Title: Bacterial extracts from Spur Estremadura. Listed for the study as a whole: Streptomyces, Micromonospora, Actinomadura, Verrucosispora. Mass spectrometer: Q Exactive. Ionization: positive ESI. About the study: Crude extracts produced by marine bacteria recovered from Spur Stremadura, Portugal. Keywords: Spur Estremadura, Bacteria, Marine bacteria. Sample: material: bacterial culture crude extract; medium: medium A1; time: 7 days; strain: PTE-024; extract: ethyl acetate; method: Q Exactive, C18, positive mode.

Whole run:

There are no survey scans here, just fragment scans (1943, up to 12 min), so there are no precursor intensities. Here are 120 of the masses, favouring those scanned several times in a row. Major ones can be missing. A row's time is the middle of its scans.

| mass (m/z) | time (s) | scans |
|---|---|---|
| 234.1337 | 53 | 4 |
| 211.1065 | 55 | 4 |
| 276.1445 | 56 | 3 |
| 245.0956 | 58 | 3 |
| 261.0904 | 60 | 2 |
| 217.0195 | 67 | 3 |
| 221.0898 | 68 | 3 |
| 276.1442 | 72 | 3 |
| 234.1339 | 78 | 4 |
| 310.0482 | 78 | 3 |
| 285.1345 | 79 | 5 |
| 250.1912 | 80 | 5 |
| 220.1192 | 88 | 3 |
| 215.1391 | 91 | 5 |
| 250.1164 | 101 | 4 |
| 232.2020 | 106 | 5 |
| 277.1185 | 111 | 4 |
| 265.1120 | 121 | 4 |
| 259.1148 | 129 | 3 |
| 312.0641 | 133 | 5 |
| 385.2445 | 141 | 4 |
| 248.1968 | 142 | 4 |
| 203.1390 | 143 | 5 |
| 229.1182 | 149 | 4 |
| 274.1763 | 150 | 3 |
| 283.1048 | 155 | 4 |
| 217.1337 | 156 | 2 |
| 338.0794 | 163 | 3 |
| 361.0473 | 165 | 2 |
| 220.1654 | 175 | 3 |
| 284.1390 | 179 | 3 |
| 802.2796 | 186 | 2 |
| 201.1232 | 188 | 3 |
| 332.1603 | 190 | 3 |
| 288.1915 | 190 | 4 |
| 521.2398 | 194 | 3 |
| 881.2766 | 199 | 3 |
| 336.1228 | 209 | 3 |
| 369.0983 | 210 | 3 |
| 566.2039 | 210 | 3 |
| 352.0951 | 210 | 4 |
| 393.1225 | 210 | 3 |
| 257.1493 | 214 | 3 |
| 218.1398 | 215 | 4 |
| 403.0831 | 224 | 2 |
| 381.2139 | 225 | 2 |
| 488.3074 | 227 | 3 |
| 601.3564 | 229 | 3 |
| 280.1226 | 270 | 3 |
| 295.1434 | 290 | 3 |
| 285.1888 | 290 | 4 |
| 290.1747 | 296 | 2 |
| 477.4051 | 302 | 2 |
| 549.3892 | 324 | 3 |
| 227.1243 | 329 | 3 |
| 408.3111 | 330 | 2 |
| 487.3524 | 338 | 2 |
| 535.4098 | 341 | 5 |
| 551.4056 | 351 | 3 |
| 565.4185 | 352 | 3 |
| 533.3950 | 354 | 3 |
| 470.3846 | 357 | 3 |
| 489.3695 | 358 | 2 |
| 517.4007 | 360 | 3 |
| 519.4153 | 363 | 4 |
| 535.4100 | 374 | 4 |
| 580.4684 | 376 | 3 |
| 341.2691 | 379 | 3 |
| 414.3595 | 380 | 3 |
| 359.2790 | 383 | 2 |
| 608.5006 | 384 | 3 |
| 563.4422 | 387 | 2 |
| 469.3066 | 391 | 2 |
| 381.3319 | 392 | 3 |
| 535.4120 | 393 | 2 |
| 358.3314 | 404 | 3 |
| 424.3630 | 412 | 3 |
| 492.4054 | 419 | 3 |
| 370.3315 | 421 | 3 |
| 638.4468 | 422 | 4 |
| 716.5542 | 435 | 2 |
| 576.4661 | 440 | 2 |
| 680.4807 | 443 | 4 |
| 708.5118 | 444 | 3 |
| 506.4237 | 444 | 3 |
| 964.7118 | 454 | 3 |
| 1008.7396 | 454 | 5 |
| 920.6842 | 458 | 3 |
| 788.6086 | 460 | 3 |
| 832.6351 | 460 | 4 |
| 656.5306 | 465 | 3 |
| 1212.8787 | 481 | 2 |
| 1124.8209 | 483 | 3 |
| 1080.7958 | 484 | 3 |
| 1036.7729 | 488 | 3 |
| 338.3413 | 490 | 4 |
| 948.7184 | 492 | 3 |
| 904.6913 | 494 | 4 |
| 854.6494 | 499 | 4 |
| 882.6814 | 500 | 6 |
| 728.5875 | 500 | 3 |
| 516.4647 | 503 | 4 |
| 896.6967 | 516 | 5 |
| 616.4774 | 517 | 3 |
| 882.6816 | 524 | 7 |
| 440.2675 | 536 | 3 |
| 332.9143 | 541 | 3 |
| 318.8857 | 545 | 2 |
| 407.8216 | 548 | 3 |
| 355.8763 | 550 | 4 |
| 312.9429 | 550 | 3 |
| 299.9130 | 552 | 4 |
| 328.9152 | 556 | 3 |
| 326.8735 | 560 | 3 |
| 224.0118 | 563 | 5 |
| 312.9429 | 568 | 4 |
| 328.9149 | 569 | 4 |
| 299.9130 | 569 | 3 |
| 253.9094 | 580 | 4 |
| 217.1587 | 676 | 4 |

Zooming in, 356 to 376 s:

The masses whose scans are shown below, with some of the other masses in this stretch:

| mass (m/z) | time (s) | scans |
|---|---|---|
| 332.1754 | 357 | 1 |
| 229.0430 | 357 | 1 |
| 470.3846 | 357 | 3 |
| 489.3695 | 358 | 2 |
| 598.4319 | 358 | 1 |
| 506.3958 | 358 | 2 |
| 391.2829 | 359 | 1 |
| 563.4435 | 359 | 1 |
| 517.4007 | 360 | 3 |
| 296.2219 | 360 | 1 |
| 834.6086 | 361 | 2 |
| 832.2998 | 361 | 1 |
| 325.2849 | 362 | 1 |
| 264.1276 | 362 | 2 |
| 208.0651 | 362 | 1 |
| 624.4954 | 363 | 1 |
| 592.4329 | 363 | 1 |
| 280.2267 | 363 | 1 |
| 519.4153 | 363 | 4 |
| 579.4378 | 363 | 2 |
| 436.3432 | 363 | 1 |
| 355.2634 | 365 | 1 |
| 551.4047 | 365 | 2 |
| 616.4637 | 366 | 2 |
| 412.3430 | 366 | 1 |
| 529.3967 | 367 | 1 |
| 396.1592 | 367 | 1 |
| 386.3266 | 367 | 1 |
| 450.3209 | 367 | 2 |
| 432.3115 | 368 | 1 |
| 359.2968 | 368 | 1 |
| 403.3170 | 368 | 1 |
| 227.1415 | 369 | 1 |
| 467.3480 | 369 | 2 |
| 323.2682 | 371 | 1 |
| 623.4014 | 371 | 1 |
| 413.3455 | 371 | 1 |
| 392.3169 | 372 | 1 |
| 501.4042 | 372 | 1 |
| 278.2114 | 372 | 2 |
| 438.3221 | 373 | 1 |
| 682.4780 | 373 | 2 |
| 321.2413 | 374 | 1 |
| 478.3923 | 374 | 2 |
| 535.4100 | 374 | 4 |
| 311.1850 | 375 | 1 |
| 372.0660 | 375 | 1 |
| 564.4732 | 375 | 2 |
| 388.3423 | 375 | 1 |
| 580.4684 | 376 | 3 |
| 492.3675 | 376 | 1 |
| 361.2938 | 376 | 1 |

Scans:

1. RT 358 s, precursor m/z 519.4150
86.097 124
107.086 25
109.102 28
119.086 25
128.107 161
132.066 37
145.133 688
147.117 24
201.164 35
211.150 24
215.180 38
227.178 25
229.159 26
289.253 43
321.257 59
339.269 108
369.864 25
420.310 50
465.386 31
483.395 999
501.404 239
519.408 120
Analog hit: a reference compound | CC(CCC(=O)N1CCNCC1)C1CCC2C3CCC4CC(O)CCC4(C)C3CC(O)C12C | [M+H]+ | delta +58.0419 | +C3H6O. (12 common, 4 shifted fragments) So [M+H]+ of C31H54N2O4. The formula is firmer than the structure.
Peak assignments:
- 501.404: C31H53N2O3+ loss of H2O
- 483.395: C31H51N2O2+ loss of 2 H2O
- 229.159: C16H21O+
- 215.180: C16H23+
- 201.164: C15H21+
- 147.117: C11H15+
- 145.133: C7H17N2O+
- 119.086: C9H11+
- 109.102: C8H13+
- 107.086: C8H11+

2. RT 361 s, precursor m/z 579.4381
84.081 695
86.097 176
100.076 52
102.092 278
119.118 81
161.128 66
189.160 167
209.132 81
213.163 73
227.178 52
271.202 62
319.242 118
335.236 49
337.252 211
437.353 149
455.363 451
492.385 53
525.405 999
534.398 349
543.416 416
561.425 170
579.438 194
Tentative composition C33H59N2O6+. Confidence 0.82. Likely class: Steroids and steroid derivatives.
Peak assignments:
- 579.438: precursor
- 561.425: C33H57N2O5+ loss of H2O
- 543.416: C33H55N2O4+ loss of 2 H2O
- 525.405: C33H53N2O3+ loss of 3 H2O
- 271.202: C14H27N2O3+
- 213.163: C16H21+
- 209.132: C16H17+
- 189.160: C9H21N2O2+
- 161.128: C7H17N2O2+
- 119.118: C5H15N2O+
- 102.092: C5H12NO+
- 100.076: C5H10NO+
- 86.097: C5H12N+
- 84.081: C5H10N+

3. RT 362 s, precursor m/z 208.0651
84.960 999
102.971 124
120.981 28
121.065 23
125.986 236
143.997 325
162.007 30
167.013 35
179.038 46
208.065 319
Reads as calcium adduct ion (CaC9H14NO2+). Confidence 0.61.

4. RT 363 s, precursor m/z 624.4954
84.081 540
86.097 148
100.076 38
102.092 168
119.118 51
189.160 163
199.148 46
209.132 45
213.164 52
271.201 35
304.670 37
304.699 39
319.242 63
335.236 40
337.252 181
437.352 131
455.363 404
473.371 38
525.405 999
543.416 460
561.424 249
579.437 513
Neutral losses: C2H7N to 579.437. By mass alone: 119.118 C5H15N2O+, 102.092 C5H12NO+, 86.097 C5H12N+, 84.081 C5H10N+. Possible markers: 84.081 (lysine or pipecolate immonium). Formula: undetermined. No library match.

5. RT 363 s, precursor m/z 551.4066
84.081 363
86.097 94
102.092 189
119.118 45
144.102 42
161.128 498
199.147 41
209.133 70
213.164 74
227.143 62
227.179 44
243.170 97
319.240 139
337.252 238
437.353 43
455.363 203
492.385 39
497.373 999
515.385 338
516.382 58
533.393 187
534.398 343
C31H55N2O6+; most likely C31H54N2O6 as [M+H]+. No structure assigned. Confidence 0.86. Likely class: Steroids and steroid derivatives.
Peak assignments:
- 533.393: C31H53N2O5+ loss of H2O
- 515.385: C31H51N2O4+ loss of 2 H2O
- 497.373: C31H49N2O3+ loss of 3 H2O
- 455.363: C29H47N2O2+
- 437.353: C29H45N2O+
- 243.170: C12H23N2O3+
- 227.179: C17H23+
- 227.143: C16H19O+
- 213.164: C16H21+
- 209.133: C16H17+
- 161.128: C7H17N2O2+
- 144.102: C7H14NO2+
- 119.118: C5H15N2O+
- 102.092: C5H12NO+
- 86.097: C5H12N+
- 84.081: C5H10N+
Structure candidates for C31H54N2O6 [M+H]+, most likely first:
- 44% Murecholamide, CC(=O)N(O)CCCCCNC(=O)CCC(C)C1CCC2C3C(O)CC4CC(O)CCC4(C)C3CC(O)C12C
- 56% not listed

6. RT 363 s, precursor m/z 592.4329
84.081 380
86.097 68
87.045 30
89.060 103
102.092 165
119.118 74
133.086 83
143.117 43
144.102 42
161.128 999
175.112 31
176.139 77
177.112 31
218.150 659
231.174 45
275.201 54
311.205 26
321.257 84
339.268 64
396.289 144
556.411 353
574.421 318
C33H58N3O6+; most likely C33H57N3O6 as [M+H]+. No structure assigned. Confidence 0.80. Likely class: Steroids and steroid derivatives.
Peak assignments:
- 574.421: C33H56N3O5+ loss of H2O
- 556.411: C33H54N3O4+ loss of 2 H2O
- 396.289: C23H40O5+•
- 339.268: C24H35O+
- 321.257: C24H33+
- 275.201: C18H27O2+
- 231.174: C16H23O+
- 218.150: C9H20N3O3+
- 176.139: C7H18N3O2+
- 161.128: C7H17N2O2+
- 144.102: C7H14NO2+
- 143.117: C7H15N2O+
- 119.118: C5H15N2O+
- 102.092: C5H12NO+
- 86.097: C5H12N+
- 84.081: C5H10N+

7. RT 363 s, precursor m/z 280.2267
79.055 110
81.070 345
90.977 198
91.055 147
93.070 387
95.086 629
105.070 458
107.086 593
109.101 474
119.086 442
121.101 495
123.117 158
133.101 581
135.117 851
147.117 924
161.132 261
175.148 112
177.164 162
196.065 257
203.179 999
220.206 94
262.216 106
Composition C17H30NO2+; not identified further. Confidence 1.00.
Peak assignments:
- 262.216: C17H28NO+ loss of H2O
- 220.206: C15H26N+ loss of C2H4O2
- 203.179: C15H23+ loss of C2H7NO2
- 177.164: C13H21+
- 175.148: C13H19+
- 161.132: C12H17+
- 147.117: C11H15+
- 135.117: C10H15+
- 133.101: C10H13+
- 123.117: C9H15+
- 121.101: C9H13+
- 119.086: C9H11+
- 109.101: C8H13+
- 107.086: C8H11+
- 105.070: C8H9+
- 95.086: C7H11+
- 93.070: C7H9+
- 91.055: C7H7+
- 81.070: C6H9+
- 79.055: C6H7+

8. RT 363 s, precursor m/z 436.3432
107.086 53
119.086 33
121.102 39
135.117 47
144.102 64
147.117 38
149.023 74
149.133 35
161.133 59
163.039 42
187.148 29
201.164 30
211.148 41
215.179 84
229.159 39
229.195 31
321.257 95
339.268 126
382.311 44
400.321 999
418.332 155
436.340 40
C26H46NO4+; most likely C26H45NO4 as [M+H]+. No structure assigned. Confidence 0.93. Likely class: Steroids and steroid derivatives.
Peak assignments:
- 436.340: precursor
- 418.332: C26H44NO3+ loss of H2O
- 400.321: C26H42NO2+ loss of 2 H2O
- 382.311: C26H40NO+ loss of 3 H2O
- 339.268: C24H35O+
- 321.257: C24H33+
- 215.179: C16H23+
- 211.148: C16H19+
- 163.039: C9H7O3+
- 161.133: C12H17+
- 149.023: C8H5O3+
- 144.102: C7H14NO2+
- 135.117: C10H15+
- 107.086: C8H11+
Structure candidates for C26H45NO4 [M+H]+, most likely first:
- 21% CC(CCC(=O)OCCN)C1CCC2C3CCC4CC(O)CCC4(C)C3CC(O)C12C (in silico)
- 79% not listed

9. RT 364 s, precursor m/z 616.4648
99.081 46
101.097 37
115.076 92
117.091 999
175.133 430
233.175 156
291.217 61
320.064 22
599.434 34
PPG (10), CC(O)COC(C)COC(C)COC(C)COC(C)COC(C)COC(C)COC(C)COC(C)COC(C)CO or a close isomer (C30H62O11, [M+NH4]+). Confidence 0.95. Likely class: Organooxygen compounds.
Peak assignments:
- 291.217: C15H31O5+
- 233.175: C12H25O4+
- 175.133: C9H19O3+
- 117.091: C6H13O2+
- 115.076: C6H11O2+
- 99.081: C6H11O+
Structure candidates for C30H62O11 [M+NH4]+, most likely first:
- 48% PPG (10), CC(O)COC(C)COC(C)COC(C)COC(C)COC(C)COC(C)COC(C)COC(C)COC(C)CO
- 10% CC(O)COC(C)COC(C)COC(C)COC(C)COCC(C)OCC(C)OCC(C)OCC(C)OCC(C)O
- 42% not listed

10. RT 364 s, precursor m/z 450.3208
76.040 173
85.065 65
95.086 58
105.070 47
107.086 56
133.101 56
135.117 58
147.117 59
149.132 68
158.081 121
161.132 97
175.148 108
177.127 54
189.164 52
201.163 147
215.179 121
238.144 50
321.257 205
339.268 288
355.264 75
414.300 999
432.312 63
Neutral formula C26H43NO5 ([M+H]+); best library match Glycoursodeoxycholic acid, SMILES CC(CCC(=O)NCC(=O)O)C1CCC2C3C(O)CC4CC(O)CCC4(C)C3CCC12C. Ambiguous: glycodeoxycholic acid (CC(CCC(=O)NCC(=O)O)C1CCC2C3CCC4CC(O)CCC4(C)C3CC(O)C12C) fits too. (Lipids and lipid-like molecules > Steroids and steroid derivatives).
Peak assignments:
- 432.312: C26H42NO4+ loss of H2O
- 414.300: C26H40NO3+ loss of 2 H2O
- 339.268: C24H35O+
- 321.257: C24H33+
- 238.144: C13H20NO3+
- 215.179: C16H23+
- 201.163: C15H21+
- 189.164: C14H21+
- 177.127: C12H17O+
- 175.148: C13H19+
- 161.132: C12H17+
- 158.081: C7H12NO3+
- 149.132: C11H17+
- 147.117: C11H15+
- 135.117: C10H15+
- 133.101: C10H13+
- 107.086: C8H11+
- 105.070: C8H9+
- 95.086: C7H11+
- 85.065: C5H9O+
- 76.040: C2H6NO2+

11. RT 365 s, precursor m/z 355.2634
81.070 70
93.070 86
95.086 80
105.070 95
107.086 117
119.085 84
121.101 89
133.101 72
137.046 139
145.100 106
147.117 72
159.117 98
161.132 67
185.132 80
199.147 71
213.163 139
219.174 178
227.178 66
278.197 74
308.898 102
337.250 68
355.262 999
By mass alone: 159.117 C12H15+, 147.117 C11H15+, 145.100 C11H13+, 133.101 C10H13+, 121.101 C9H13+, 119.085 C9H11+, 107.086 C8H11+, 105.070 C8H9+, 95.086 C7H11+, 93.070 C7H9+, 81.070 C6H9+. Formula: undetermined. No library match.

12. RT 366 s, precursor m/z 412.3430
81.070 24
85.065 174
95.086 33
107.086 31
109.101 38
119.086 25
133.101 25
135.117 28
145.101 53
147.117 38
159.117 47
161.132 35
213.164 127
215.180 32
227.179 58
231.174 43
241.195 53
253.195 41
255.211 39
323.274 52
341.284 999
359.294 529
Likely 5beta-Cholane-3alpha,7alpha,12alpha,24-tetrol, CC(CCCO)C1CCC2C3C(O)CC4CC(O)CCC4(C)C3CC(O)C12C or a close isomer (C24H42O4, [M+NH4]+). Confidence 0.89. Likely class: Steroids and steroid derivatives.
Peak assignments:
- 359.294: C24H39O2+ loss of 2 H2O + NH3
- 341.284: C24H37O+
- 323.274: C24H35+
- 213.164: C16H21+
- 159.117: C12H15+
- 145.101: C11H13+
- 85.065: C5H9O+
Structure candidates for C24H42O4 [M+NH4]+, most likely first:
- 42% 5beta-Cholane-3alpha,7alpha,12alpha,24-tetrol, CC(CCCO)C1CCC2C3C(O)CC4CC(O)CCC4(C)C3CC(O)C12C
- 4% CCCC(C)C1CCC2C3C(O)CC4CC(O)C(O)CC4(C)C3CC(O)C12C
- 4% CCCC(C)C1CCC2C3C(O)CC4CC(O)CC(O)C4(C)C3CC(O)C12C
- 50% not listed

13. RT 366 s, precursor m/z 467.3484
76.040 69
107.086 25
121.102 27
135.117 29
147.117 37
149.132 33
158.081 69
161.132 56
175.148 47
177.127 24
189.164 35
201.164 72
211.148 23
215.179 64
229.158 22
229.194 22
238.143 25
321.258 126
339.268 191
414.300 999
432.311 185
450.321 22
Appears at about the same time as scan 10, and the two masses fit one molecule, C26H43NO5, as [M+H]+ there and [M+NH4]+ here. C26H43NO5, [M+NH4]+: Glycoursodeoxycholic acid or an isomer (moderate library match). CC(CCC(=O)NCC(=O)O)C1CCC2C3C(O)CC4CC(O)CCC4(C)C3CCC12C. (Lipids and lipid-like molecules > Steroids and steroid derivatives).
Peak assignments:
- 450.321: C26H44NO5+ loss of NH3
- 432.311: C26H42NO4+ loss of H2O + NH3
- 414.300: C26H40NO3+ loss of 2 H2O + NH3
- 339.268: C24H35O+
- 321.258: C24H33+
- 215.179: C16H23+
- 211.148: C16H19+
- 201.164: C15H21+
- 189.164: C14H21+
- 177.127: C12H17O+
- 175.148: C13H19+
- 161.132: C12H17+
- 158.081: C7H12NO3+
- 149.132: C11H17+
- 147.117: C11H15+
- 76.040: C2H6NO2+

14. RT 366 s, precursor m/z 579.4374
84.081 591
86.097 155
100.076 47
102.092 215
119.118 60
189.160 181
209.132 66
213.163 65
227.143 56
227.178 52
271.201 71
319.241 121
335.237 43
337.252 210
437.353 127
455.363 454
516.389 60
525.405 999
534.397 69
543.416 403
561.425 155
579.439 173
Tentative composition C33H59N2O6+. Confidence 0.82. Likely class: Steroids and steroid derivatives.
Peak assignments:
- 579.439: precursor
- 561.425: C33H57N2O5+ loss of H2O
- 543.416: C33H55N2O4+ loss of 2 H2O
- 525.405: C33H53N2O3+ loss of 3 H2O
- 437.353: C26H47NO4+•
- 271.201: C14H27N2O3+
- 227.178: C17H23+
- 227.143: C16H19O+
- 213.163: C16H21+
- 209.132: C16H17+
- 189.160: C9H21N2O2+
- 119.118: C5H15N2O+
- 102.092: C5H12NO+
- 100.076: C5H10NO+
- 86.097: C5H12N+
- 84.081: C5H10N+

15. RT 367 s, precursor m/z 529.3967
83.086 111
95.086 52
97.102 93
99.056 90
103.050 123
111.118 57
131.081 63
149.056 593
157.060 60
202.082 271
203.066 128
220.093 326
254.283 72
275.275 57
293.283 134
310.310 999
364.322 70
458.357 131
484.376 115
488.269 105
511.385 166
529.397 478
Neutral losses: H2O to 511.385, CH3NO to 484.376. By mass alone: 157.060 C6H9N2O3+, 131.081 C5H11N2O2+, 111.118 C8H15+, 103.050 C3H7N2O2+, 99.056 C4H7N2O+, 97.102 C7H13+, 95.086 C7H11+, 83.086 C6H11+. Formula: undetermined. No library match.

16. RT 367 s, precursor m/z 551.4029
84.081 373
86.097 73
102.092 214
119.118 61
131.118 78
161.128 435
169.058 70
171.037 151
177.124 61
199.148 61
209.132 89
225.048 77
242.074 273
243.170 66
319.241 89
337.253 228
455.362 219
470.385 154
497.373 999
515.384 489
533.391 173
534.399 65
C31H55N2O6+; most likely C31H54N2O6 as [M+H]+. No structure assigned. Confidence 0.84. Likely class: Steroids and steroid derivatives.
Peak assignments:
- 515.384: C31H51N2O4+ loss of 2 H2O
- 497.373: C31H49N2O3+ loss of 3 H2O
- 470.385: C27H52NO5+ loss of C4H3NO
- 455.362: C29H47N2O2+
- 243.170: C12H23N2O3+
- 209.132: C16H17+
- 199.148: C15H19+
- 177.124: C7H17N2O3+
- 161.128: C7H17N2O2+
- 131.118: C6H15N2O+
- 119.118: C5H15N2O+
- 102.092: C5H12NO+
- 86.097: C5H12N+
- 84.081: C5H10N+
Structure candidates for C31H54N2O6 [M+H]+, most likely first:
- 44% Murecholamide, CC(=O)N(O)CCCCCNC(=O)CCC(C)C1CCC2C3C(O)CC4CC(O)CCC4(C)C3CC(O)C12C
- 56% not listed

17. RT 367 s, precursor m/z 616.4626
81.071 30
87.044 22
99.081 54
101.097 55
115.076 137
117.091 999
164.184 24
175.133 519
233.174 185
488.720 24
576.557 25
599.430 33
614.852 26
PPG (10), CC(O)COC(C)COC(C)COC(C)COC(C)COC(C)COC(C)COC(C)COC(C)COC(C)CO or a close isomer (C30H62O11, [M+NH4]+). Confidence 0.94. Likely class: Organooxygen compounds.
Peak assignments:
- 233.174: C12H25O4+
- 175.133: C9H19O3+
- 117.091: C6H13O2+
- 115.076: C6H11O2+
- 101.097: C6H13O+
- 99.081: C6H11O+
Structure candidates for C30H62O11 [M+NH4]+, most likely first:
- 48% PPG (10), CC(O)COC(C)COC(C)COC(C)COC(C)COC(C)COC(C)COC(C)COC(C)COC(C)CO
- 10% CC(O)COC(C)COC(C)COC(C)COC(C)COCC(C)OCC(C)OCC(C)OCC(C)OCC(C)O
- 42% not listed

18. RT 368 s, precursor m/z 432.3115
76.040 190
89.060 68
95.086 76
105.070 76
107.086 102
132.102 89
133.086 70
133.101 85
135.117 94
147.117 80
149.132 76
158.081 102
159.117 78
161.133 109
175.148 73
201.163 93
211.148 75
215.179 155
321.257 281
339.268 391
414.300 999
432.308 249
Appears at about the same time as scan 10, and together they fit one molecule, C26H43NO5, as [M+H]+ there and [M+H-H2O]+ here. So this ion is probably C26H42NO4+.
Peak assignments:
- 432.308: precursor
- 414.300: C26H40NO3+ loss of H2O
- 339.268: C24H35O+ loss of C2H7NO3
- 321.257: C24H33+
- 215.179: C16H23+
- 211.148: C16H19+
- 201.163: C15H21+
- 175.148: C13H19+
- 161.133: C12H17+
- 159.117: C12H15+
- 158.081: C7H12NO3+
- 149.132: C11H17+
- 147.117: C11H15+
- 135.117: C10H15+
- 133.101: C10H13+
- 132.102: C6H14NO2+
- 107.086: C8H11+
- 105.070: C8H9+
- 95.086: C7H11+
- 76.040: C2H6NO2+

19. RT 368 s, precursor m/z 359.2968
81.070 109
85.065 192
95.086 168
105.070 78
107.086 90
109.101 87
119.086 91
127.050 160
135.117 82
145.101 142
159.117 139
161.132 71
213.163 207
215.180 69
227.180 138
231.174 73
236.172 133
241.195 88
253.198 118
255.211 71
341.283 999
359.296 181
Composition C24H39O2+; not identified further. Confidence 1.00. Likely class: Steroids and steroid derivatives.
Peak assignments:
- 359.296: precursor
- 341.283: C24H37O+ loss of H2O
- 255.211: C19H27+
- 241.195: C18H25+
- 231.174: C16H23O+
- 227.180: C17H23+
- 215.180: C16H23+
- 213.163: C16H21+
- 161.132: C12H17+
- 159.117: C12H15+
- 145.101: C11H13+
- 135.117: C10H15+
- 119.086: C9H11+
- 109.101: C8H13+
- 107.086: C8H11+
- 105.070: C8H9+
- 95.086: C7H11+
- 85.065: C5H9O+
- 81.070: C6H9+
Structure candidates, most likely first:
- 17% CC(CCCO)C1CCC2=C3CCC4CC(O)CCC4(C)C3CC(O)C21C as [M+H-H2O]+
- 7% 5beta-Cholane-3alpha,7alpha,12alpha,24-tetrol, CC(CCCO)C1CCC2C3C(O)CC4CC(O)CCC4(C)C3CC(O)C12C as [M+H-2H2O]+
- 76% not listed

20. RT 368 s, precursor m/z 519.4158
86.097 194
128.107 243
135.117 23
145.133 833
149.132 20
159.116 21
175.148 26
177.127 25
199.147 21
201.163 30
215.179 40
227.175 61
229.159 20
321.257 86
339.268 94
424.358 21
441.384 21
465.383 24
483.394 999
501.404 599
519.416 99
C31H55N2O4+; most likely C31H54N2O4 as [M+H]+. No structure assigned. Confidence 0.92. Likely class: Steroids and steroid derivatives.
Peak assignments:
- 519.416: precursor
- 501.404: C31H53N2O3+ loss of H2O
- 483.394: C31H51N2O2+ loss of 2 H2O
- 227.175: C12H23N2O2+
- 215.179: C16H23+
- 145.133: C7H17N2O+
- 128.107: C7H14NO+
- 86.097: C5H12N+
Structure candidates for C31H54N2O4 [M+H]+, most likely first:
- 20% CC(=O)NCCCCCNC(=O)CCC(C)C1CCC2C3CCC4CC(O)CCC4(C)C3CC(O)C12C (in silico)
- 4% CC(=O)NCCCCCNC(=O)CCC(C)C1CCC2C3CC(O)C4CC(O)CCC4(C)C3CCC12C (in silico)
- 76% not listed

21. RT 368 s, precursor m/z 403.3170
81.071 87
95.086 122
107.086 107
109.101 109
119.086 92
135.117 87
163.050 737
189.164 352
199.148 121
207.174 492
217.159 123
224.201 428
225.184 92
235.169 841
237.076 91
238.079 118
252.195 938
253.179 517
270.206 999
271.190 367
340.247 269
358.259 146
Neutral losses: C2H7N to 358.259. By mass alone: 135.117 C10H15+, 119.086 C9H11+, 109.101 C8H13+, 107.086 C8H11+, 95.086 C7H11+, 81.071 C6H9+. Candidate ion formulas, none certain: C21H43N2O5+, score 0.09. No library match.

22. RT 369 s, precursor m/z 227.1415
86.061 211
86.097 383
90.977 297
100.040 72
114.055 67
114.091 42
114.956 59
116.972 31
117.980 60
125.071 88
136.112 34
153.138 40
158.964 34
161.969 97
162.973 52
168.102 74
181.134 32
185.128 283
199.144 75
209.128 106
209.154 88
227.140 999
By mass alone: 86.097 C5H12N+, 86.061 C4H8NO+. Possible markers: 86.097 (leucine or isoleucine immonium). Formula: undetermined. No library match.

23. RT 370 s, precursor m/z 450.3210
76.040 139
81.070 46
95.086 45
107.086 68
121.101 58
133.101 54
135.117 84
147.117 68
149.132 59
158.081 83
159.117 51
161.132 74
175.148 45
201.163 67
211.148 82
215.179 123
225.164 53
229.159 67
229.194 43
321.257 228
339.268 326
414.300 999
Glycoursodeoxycholic acid, CC(CCC(=O)NCC(=O)O)C1CCC2C3C(O)CC4CC(O)CCC4(C)C3CCC12C or a close isomer (C26H43NO5, [M+H]+). Confidence 0.98. Likely class: Steroids and steroid derivatives.
Peak assignments:
- 414.300: C26H40NO3+ loss of 2 H2O
- 339.268: C24H35O+
- 321.257: C24H33+
- 229.194: C17H25+
- 229.159: C16H21O+
- 225.164: C17H21+
- 215.179: C16H23+
- 211.148: C16H19+
- 201.163: C15H21+
- 175.148: C13H19+
- 161.132: C12H17+
- 159.117: C12H15+
- 158.081: C7H12NO3+
- 149.132: C11H17+
- 147.117: C11H15+
- 135.117: C10H15+
- 133.101: C10H13+
- 121.101: C9H13+
- 107.086: C8H11+
- 95.086: C7H11+
- 81.070: C6H9+
- 76.040: C2H6NO2+

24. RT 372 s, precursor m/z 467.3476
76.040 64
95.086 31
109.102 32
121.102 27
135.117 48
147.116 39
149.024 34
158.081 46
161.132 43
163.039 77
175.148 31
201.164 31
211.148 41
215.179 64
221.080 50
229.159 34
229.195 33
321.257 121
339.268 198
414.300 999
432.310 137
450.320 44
Appears at about the same time as scan 10, and the two masses fit one molecule, C26H43NO5, as [M+H]+ there and [M+NH4]+ here. Glycoursodeoxycholic acid, CC(CCC(=O)NCC(=O)O)C1CCC2C3C(O)CC4CC(O)CCC4(C)C3CCC12C or a close isomer (C26H43NO5, [M+NH4]+). Confidence 0.92. Likely class: Steroids and steroid derivatives.
Peak assignments:
- 450.320: C26H44NO5+ loss of NH3
- 432.310: C26H42NO4+ loss of H2O + NH3
- 414.300: C26H40NO3+ loss of 2 H2O + NH3
- 339.268: C24H35O+
- 321.257: C24H33+
- 221.080: C12H13O4+
- 215.179: C16H23+
- 211.148: C16H19+
- 163.039: C9H7O3+
- 161.132: C12H17+
- 158.081: C7H12NO3+
- 135.117: C10H15+
- 76.040: C2H6NO2+
Structure candidates for C26H43NO5 [M+NH4]+, most likely first:
- 29% Glycoursodeoxycholic acid, CC(CCC(=O)NCC(=O)O)C1CCC2C3C(O)CC4CC(O)CCC4(C)C3CCC12C
- 12% glycodeoxycholic acid, CC(CCC(=O)NCC(=O)O)C1CCC2C3CCC4CC(O)CCC4(C)C3CC(O)C12C
- 6% Glycohyodeoxycholic acid, CC(CCC(=O)NCC(=O)O)C1CCC2C3CC(O)C4CC(O)CCC4(C)C3CCC12C
- 53% not listed

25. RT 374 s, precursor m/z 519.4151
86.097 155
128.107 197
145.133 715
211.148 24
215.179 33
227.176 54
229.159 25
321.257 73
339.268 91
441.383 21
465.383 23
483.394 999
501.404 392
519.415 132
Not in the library, but it fragments like a known compound (CC(CCC(=O)N1CCNCC1)C1CCC2C3CCC4CC(O)CCC4(C)C3CC(O)C12C) offset by +58.0419 = +C3H6O. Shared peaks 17, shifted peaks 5. Ion C31H55N2O4+, neutral C31H54N2O4. The link is tentative.
Peak assignments:
- 519.415: precursor
- 501.404: C31H53N2O3+ loss of H2O
- 483.394: C31H51N2O2+ loss of 2 H2O
- 229.159: C16H21O+
- 227.176: C12H23N2O2+
- 215.179: C16H23+
- 211.148: C16H19+
- 145.133: C7H17N2O+

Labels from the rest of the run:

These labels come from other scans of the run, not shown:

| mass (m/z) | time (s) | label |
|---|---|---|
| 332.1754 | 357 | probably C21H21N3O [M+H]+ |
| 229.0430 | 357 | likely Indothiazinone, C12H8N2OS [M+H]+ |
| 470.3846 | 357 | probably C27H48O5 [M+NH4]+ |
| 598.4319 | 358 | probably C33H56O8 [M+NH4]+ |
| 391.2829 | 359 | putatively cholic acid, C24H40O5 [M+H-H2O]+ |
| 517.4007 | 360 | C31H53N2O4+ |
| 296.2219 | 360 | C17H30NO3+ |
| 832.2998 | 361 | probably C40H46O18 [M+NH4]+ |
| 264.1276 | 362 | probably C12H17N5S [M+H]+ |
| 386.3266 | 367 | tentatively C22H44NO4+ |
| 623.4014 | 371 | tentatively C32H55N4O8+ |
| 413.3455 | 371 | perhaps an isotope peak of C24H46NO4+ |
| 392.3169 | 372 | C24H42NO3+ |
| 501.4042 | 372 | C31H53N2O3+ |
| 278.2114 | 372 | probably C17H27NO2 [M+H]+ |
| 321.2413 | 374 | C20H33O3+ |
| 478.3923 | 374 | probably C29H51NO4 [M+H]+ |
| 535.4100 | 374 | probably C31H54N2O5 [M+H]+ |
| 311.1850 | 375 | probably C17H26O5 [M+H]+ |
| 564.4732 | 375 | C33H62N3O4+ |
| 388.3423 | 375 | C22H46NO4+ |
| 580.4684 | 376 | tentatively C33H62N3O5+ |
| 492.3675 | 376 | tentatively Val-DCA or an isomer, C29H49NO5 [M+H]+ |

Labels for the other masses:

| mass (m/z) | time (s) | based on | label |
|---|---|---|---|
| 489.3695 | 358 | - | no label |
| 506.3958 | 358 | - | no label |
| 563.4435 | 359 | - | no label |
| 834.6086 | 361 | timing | probably [2M+NH4]+ of the molecule that gives 391.2829 (putatively cholic acid) |
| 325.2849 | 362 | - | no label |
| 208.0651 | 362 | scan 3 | probably a calcium adduct ion |
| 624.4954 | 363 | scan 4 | no label |
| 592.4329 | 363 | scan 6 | probably C33H57N3O6 [M+H]+ |
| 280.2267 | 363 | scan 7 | C17H30NO2+ |
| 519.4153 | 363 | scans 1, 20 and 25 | probably C31H54N2O4 [M+H]+ |
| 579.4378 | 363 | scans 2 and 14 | tentatively C33H59N2O6+ |
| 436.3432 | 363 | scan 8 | probably C26H45NO4 [M+H]+ |
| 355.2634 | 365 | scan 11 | no label |
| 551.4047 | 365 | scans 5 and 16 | probably C31H54N2O6 [M+H]+ |
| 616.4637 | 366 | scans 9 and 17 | PPG (10) or an isomer, C30H62O11 [M+NH4]+, usually a lab contaminant |
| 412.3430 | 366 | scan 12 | likely 5beta-Cholane-3alpha,7alpha,12alpha,24-tetrol or an isomer, C24H42O4 [M+NH4]+ |
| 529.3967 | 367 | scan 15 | no label |
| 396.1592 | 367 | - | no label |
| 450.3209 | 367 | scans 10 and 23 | putatively Glycoursodeoxycholic acid or an isomer, C26H43NO5 [M+H]+ |
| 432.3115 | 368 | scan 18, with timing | probably [M+H-H2O]+ of the molecule that gives 450.3209 (putatively Glycoursodeoxycholic acid or an isomer) |
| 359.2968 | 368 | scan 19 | C24H39O2+ |
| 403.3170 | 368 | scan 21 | no label |
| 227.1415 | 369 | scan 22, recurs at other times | no label (perhaps background, or a peak's tail) |
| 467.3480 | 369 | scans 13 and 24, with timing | probably [M+NH4]+ of the molecule that gives 450.3209 (putatively Glycoursodeoxycholic acid or an isomer) |
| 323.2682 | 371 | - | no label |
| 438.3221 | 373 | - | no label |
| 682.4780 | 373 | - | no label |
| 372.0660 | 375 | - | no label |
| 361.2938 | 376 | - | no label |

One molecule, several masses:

- At 359 s, 2 masses probably come from one molecule, putatively cholic acid (C24H40O5): 391.2829 [M+H-H2O]+ and 834.6086 [2M+NH4]+.
- At 367 s, 3 masses probably come from one molecule, putatively Glycoursodeoxycholic acid or an isomer (C26H43NO5): 450.3209 [M+H]+, 467.3480 [M+NH4]+ and 432.3115 [M+H-H2O]+.